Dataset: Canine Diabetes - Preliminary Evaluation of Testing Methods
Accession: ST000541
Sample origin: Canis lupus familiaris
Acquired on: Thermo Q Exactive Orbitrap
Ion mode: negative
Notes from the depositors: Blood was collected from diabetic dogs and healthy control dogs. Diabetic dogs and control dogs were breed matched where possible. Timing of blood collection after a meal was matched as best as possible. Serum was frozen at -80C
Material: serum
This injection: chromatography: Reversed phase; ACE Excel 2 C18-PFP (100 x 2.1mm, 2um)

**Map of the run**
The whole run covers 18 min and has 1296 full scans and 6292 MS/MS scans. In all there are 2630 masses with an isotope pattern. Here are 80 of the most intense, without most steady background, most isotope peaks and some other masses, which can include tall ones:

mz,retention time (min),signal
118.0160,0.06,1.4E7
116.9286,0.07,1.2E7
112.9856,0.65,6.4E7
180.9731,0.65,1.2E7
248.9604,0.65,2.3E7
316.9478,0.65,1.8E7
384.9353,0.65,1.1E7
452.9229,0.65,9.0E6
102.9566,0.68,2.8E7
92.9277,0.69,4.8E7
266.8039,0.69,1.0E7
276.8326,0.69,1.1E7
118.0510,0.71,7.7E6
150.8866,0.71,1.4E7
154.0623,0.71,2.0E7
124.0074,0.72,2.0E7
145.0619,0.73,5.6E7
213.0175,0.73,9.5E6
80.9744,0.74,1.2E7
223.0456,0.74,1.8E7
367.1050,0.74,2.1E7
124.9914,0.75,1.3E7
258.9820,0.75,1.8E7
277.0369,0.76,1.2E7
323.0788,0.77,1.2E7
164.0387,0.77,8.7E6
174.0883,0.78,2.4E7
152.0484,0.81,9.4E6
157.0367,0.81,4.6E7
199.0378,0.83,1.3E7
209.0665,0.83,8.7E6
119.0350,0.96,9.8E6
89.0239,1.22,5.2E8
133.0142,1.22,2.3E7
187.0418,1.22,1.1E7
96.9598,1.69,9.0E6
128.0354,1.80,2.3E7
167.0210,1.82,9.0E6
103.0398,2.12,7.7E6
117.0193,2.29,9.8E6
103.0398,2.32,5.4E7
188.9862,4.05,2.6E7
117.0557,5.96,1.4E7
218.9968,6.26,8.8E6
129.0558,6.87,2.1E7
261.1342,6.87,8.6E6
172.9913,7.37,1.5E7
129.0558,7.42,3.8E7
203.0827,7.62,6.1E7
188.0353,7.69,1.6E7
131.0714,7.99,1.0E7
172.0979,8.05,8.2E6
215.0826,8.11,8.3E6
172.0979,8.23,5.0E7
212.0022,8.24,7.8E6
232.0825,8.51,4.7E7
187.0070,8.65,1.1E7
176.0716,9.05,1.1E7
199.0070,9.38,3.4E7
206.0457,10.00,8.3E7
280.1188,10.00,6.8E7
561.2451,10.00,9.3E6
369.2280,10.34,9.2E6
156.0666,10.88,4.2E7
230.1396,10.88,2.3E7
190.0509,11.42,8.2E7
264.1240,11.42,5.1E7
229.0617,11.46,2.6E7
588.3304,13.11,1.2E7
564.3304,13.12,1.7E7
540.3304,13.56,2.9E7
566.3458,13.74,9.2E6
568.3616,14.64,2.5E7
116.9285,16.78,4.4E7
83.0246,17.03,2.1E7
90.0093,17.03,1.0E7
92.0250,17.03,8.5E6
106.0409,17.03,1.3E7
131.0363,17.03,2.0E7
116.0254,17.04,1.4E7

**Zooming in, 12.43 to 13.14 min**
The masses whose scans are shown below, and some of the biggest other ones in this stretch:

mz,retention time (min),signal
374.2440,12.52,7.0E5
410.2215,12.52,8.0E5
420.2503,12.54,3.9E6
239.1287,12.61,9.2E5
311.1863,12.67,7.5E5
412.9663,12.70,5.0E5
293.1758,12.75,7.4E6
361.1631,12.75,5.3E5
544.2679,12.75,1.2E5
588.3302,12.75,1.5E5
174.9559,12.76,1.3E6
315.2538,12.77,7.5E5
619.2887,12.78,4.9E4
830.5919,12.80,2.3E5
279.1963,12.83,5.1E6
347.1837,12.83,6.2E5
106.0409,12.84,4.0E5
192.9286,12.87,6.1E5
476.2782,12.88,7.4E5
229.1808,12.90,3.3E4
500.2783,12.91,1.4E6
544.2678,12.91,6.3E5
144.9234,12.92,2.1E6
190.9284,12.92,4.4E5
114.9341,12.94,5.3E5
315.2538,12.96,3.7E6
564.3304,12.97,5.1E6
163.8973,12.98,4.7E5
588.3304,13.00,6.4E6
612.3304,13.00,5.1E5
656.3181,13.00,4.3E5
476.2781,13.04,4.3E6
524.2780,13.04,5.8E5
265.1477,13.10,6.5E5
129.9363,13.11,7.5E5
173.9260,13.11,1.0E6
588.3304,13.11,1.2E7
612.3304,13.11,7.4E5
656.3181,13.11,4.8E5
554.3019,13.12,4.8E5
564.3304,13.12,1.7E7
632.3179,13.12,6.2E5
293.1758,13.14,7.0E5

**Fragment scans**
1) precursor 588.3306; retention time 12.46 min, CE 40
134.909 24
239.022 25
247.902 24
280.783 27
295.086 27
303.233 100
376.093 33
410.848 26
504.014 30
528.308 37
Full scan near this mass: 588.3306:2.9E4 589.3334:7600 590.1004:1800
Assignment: LPC 20:4, C28H50NO7P, [M+HCOO]-; lysophosphatidylcholine by its class-specific fragments.
Assigned peaks: 528.308: C27H47NO7P- loss of C2H4O2; 376.093: C15H21O9P-•; 303.233: C20H31O2-; 295.086: C17H13NO4-•

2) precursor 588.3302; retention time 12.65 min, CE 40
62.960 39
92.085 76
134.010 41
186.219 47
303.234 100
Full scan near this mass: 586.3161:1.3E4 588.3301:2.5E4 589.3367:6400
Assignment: A weak lead: LPC 20:4, C28H50NO7P, [M+HCOO]-. Some main peaks are unassigned, so the spectrum may be mixed.

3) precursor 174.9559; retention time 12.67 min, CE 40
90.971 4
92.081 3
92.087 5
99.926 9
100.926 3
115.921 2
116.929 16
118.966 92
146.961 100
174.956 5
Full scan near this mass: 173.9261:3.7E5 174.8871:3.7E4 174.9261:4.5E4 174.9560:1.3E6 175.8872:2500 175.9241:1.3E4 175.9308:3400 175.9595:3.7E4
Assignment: Probably not a sample metabolite as such: calcium adduct ion, CaC3H3O6-.

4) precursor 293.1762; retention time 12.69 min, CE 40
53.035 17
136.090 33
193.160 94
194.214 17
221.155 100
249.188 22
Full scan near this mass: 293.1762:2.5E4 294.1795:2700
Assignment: Tentatively CC(C)(C)C1=CC(O)(CCC(=O)O)C=C(C(C)(C)C)C1=O (C17H26O4, [M-H]-). A better scan would help confirm this.
Assigned peaks: 221.155: C14H21O2- loss of C3H4O2; 193.160: C13H21O-; 136.090: C9H12O-•
Candidates for C17H26O4 [M-H]-, with the chance of each: 0.58 CC(C)(C)C1=CC(O)(CCC(=O)O)C=C(C(C)(C)C)C1=O; 0.06 2-(3,5-ditert-butyl-4-hydroxyphenoxy)propanoic acid, CC(Oc1cc(C(C)(C)C)c(O)c(C(C)(C)C)c1)C(=O)O; 0.36 not listed

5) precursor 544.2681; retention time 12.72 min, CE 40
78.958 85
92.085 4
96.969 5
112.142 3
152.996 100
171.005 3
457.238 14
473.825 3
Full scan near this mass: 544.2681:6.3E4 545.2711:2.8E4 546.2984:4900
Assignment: Lipid LPS 20:4 (C26H44NO9P, [M-H]-); chains and positions are not fixed.
Assigned peaks: 152.996: C3H6O5P-; 96.969: H2O4P-; 78.958: O3P-

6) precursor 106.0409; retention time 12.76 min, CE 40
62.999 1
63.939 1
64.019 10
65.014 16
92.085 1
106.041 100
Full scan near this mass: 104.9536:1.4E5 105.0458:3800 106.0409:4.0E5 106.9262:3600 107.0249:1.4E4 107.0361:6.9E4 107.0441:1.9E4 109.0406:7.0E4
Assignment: Likely formula C5H5N3 ([M-H]-, ion C5H4N3-).
Assigned peaks: 106.041: C5H4N3- (precursor); 65.014: C3HN2- loss of C2H3N; 64.019: C4H2N- loss of CH2N2
Candidates for C5H5N3 [M-H]-, with the chance of each: 0.06 2-(1-aminoethylidene)propanedinitrile, CC(N)=C(C#N)C#N; 0.05 CC(CC#N)=NC#N (in silico); 0.89 not listed

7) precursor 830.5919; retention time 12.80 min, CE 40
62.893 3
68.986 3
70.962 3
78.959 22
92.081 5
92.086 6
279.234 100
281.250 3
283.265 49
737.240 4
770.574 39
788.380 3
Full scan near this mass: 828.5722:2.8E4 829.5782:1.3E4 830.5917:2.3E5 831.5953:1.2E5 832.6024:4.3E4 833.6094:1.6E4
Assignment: Level 3: PC 18:0_18:2 | C44H84NO8P | [M+HCOO]-. Double-bond positions are not determined.
Assigned peaks: 283.265: C18H35O2-; 279.234: C18H31O2-; 78.959: O3P-

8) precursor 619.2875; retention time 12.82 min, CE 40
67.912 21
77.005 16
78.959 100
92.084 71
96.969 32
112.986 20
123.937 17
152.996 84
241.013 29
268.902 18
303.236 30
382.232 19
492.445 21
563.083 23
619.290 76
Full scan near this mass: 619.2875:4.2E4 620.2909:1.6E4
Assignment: Ion formula C29H48O12P-; adduct and structure open. A better scan would help confirm this.

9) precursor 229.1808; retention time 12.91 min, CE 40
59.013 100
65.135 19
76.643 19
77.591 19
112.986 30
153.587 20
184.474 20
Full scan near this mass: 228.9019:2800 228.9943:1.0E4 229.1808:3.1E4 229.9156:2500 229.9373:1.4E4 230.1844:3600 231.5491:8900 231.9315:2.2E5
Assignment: Ion formula C13H25O3-; adduct and structure open. Some main peaks are unassigned, so the spectrum may be mixed.

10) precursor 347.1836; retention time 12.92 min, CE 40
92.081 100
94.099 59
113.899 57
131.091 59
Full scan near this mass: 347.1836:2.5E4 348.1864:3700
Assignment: Ion formula probably C18H28NaO5-. Another ion of the same compound would help confirm this. Some main peaks are unassigned, so the spectrum may be mixed.

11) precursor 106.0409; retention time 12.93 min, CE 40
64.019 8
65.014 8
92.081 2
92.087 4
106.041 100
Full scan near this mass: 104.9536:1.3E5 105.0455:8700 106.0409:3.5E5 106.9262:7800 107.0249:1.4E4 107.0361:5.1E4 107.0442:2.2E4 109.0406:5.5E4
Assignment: Likely formula C5H5N3 ([M-H]-, ion C5H4N3-).
Assigned peaks: 106.041: C5H4N3- (precursor); 65.014: C3HN2- loss of C2H3N; 64.019: C4H2N- loss of CH2N2
Candidates for C5H5N3 [M-H]-, with the chance of each: 0.06 2-(1-aminoethylidene)propanedinitrile, CC(N)=C(C#N)C#N; 0.05 CC(CC#N)=NC#N (in silico); 0.89 not listed

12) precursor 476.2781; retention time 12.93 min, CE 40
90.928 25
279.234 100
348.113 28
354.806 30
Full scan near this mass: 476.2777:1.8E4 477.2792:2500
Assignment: Probably LPE 18:2, C23H44NO7P, as [M-H]-.
Assigned peaks: 279.234: C18H31O2-

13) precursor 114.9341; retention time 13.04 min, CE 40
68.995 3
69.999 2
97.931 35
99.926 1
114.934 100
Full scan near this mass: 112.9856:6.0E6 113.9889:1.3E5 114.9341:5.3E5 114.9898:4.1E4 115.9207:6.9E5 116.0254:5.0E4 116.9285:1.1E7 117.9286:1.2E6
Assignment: Likely inorganic or metal-containing ion. A better scan would help confirm this.

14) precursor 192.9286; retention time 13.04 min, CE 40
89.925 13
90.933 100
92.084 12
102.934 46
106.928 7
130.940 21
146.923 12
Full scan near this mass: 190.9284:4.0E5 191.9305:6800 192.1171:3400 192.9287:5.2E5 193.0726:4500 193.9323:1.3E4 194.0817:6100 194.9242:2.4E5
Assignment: Likely inorganic or metal-containing ion.

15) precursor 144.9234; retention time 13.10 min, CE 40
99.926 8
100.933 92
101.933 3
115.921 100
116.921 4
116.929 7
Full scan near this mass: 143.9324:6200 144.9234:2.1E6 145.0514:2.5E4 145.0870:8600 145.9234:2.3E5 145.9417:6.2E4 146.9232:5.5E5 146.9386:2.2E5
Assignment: Likely inorganic or metal-containing ion.

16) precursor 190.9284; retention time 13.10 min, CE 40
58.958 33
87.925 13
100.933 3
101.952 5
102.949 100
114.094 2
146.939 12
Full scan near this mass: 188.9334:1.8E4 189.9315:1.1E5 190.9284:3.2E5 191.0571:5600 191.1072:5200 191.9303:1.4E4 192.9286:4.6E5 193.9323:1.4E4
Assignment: Likely inorganic or metal-containing ion.

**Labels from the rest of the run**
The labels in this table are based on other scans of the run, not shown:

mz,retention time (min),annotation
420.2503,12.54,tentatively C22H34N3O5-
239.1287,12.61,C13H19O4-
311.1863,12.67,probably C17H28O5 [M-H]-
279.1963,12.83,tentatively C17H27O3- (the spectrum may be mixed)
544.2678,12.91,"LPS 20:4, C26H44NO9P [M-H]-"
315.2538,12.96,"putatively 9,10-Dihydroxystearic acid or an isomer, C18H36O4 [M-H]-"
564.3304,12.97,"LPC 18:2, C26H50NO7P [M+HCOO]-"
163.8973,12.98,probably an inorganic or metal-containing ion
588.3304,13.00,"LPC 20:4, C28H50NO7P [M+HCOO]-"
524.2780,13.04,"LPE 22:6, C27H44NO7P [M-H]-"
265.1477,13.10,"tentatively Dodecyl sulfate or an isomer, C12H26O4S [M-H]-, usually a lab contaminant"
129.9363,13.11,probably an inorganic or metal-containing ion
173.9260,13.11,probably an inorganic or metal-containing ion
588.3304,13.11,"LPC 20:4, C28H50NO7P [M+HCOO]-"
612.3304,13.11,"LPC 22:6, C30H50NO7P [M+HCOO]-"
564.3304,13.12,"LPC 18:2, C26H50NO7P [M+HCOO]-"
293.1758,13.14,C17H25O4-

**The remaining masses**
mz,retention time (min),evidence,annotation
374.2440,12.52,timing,probably [M-H]- of the molecule that gives 420.2503 (tentatively C21H33N3O3)
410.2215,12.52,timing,probably [M+Cl]- of the molecule that gives 420.2503 (tentatively C21H33N3O3)
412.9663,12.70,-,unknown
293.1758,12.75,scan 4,"tentatively CC(C)(C)C1=CC(O)(CCC(=O)O)C=C(C(C)(C)C)C1=O, C17H26O4 [M-H]-, usually a lab contaminant"
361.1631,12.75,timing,"probably [M-H+HCOONa]- of the molecule that gives 293.1758 (tentatively CC(C)(C)C1=CC(O)(CCC(=O)O)C=C(C(C)(C)C)C1=O), usually a lab contaminant"
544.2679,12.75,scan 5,"LPS 20:4, C26H44NO9P [M-H]-"
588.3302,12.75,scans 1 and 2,"LPC 20:4, C28H50NO7P [M+HCOO]-"
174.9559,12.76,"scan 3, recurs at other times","probably a calcium adduct ion (perhaps background, or a peak's tail)"
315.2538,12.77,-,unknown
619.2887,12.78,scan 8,probably C29H48O12P-
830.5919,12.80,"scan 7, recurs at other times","PC 18:0_18:2, C44H84NO8P [M+HCOO]- (perhaps background, or a peak's tail)"
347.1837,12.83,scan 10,tentatively C18H28NaO5- (the spectrum may be mixed)
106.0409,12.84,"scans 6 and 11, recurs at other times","probably C5H5N3 [M-H]- (perhaps background, or a peak's tail)"
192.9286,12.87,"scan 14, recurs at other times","probably an inorganic or metal-containing ion (perhaps background, or a peak's tail)"
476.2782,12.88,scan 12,"likely LPE 18:2, C23H44NO7P [M-H]-"
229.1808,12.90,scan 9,probably C13H25O3- (the spectrum may be mixed)
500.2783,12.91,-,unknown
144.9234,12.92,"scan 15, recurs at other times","probably an inorganic or metal-containing ion (perhaps background, or a peak's tail)"
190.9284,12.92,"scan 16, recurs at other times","probably an inorganic or metal-containing ion (perhaps background, or a peak's tail)"
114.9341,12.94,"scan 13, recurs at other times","probably an inorganic or metal-containing ion (perhaps background, or a peak's tail)"
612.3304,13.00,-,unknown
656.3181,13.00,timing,probably [M+HCOO+HCOONa]- of the molecule that gives 588.3304 (LPC 20:4)
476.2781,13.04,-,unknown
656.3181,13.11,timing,probably [M+HCOO+HCOONa]- of the molecule that gives 588.3304 (LPC 20:4)
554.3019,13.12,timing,probably [M+Cl]- of the molecule that gives 564.3304 (LPC 18:2)
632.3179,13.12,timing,probably [M+HCOO+HCOONa]- of the molecule that gives 564.3304 (LPC 18:2)

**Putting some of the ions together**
- At 12.54 min, 3 masses probably come from one molecule, C21H33N3O3: 420.2503 [M+HCOO]-, 374.2440 [M-H]- and 410.2215 [M+Cl]-.
- At 12.75 min, 2 masses probably come from one molecule, tentatively CC(C)(C)C1=CC(O)(CCC(=O)O)C=C(C(C)(C)C)C1=O (C17H26O4), usually a lab contaminant: 293.1758 [M-H]- and 361.1631 [M-H+HCOONa]-.
- At 13.00 min, 2 masses probably come from one molecule, LPC 20:4 (C28H50NO7P): 588.3304 [M+HCOO]- and 656.3181 [M+HCOO+HCOONa]-.
- At 13.11 min, 2 masses probably come from one molecule, LPC 20:4 (C28H50NO7P): 588.3304 [M+HCOO]- and 656.3181 [M+HCOO+HCOONa]-.
- At 13.12 min, 3 masses probably come from one molecule, LPC 18:2 (C26H50NO7P): 564.3304 [M+HCOO]-, 554.3019 [M+Cl]- and 632.3179 [M+HCOO+HCOONa]-.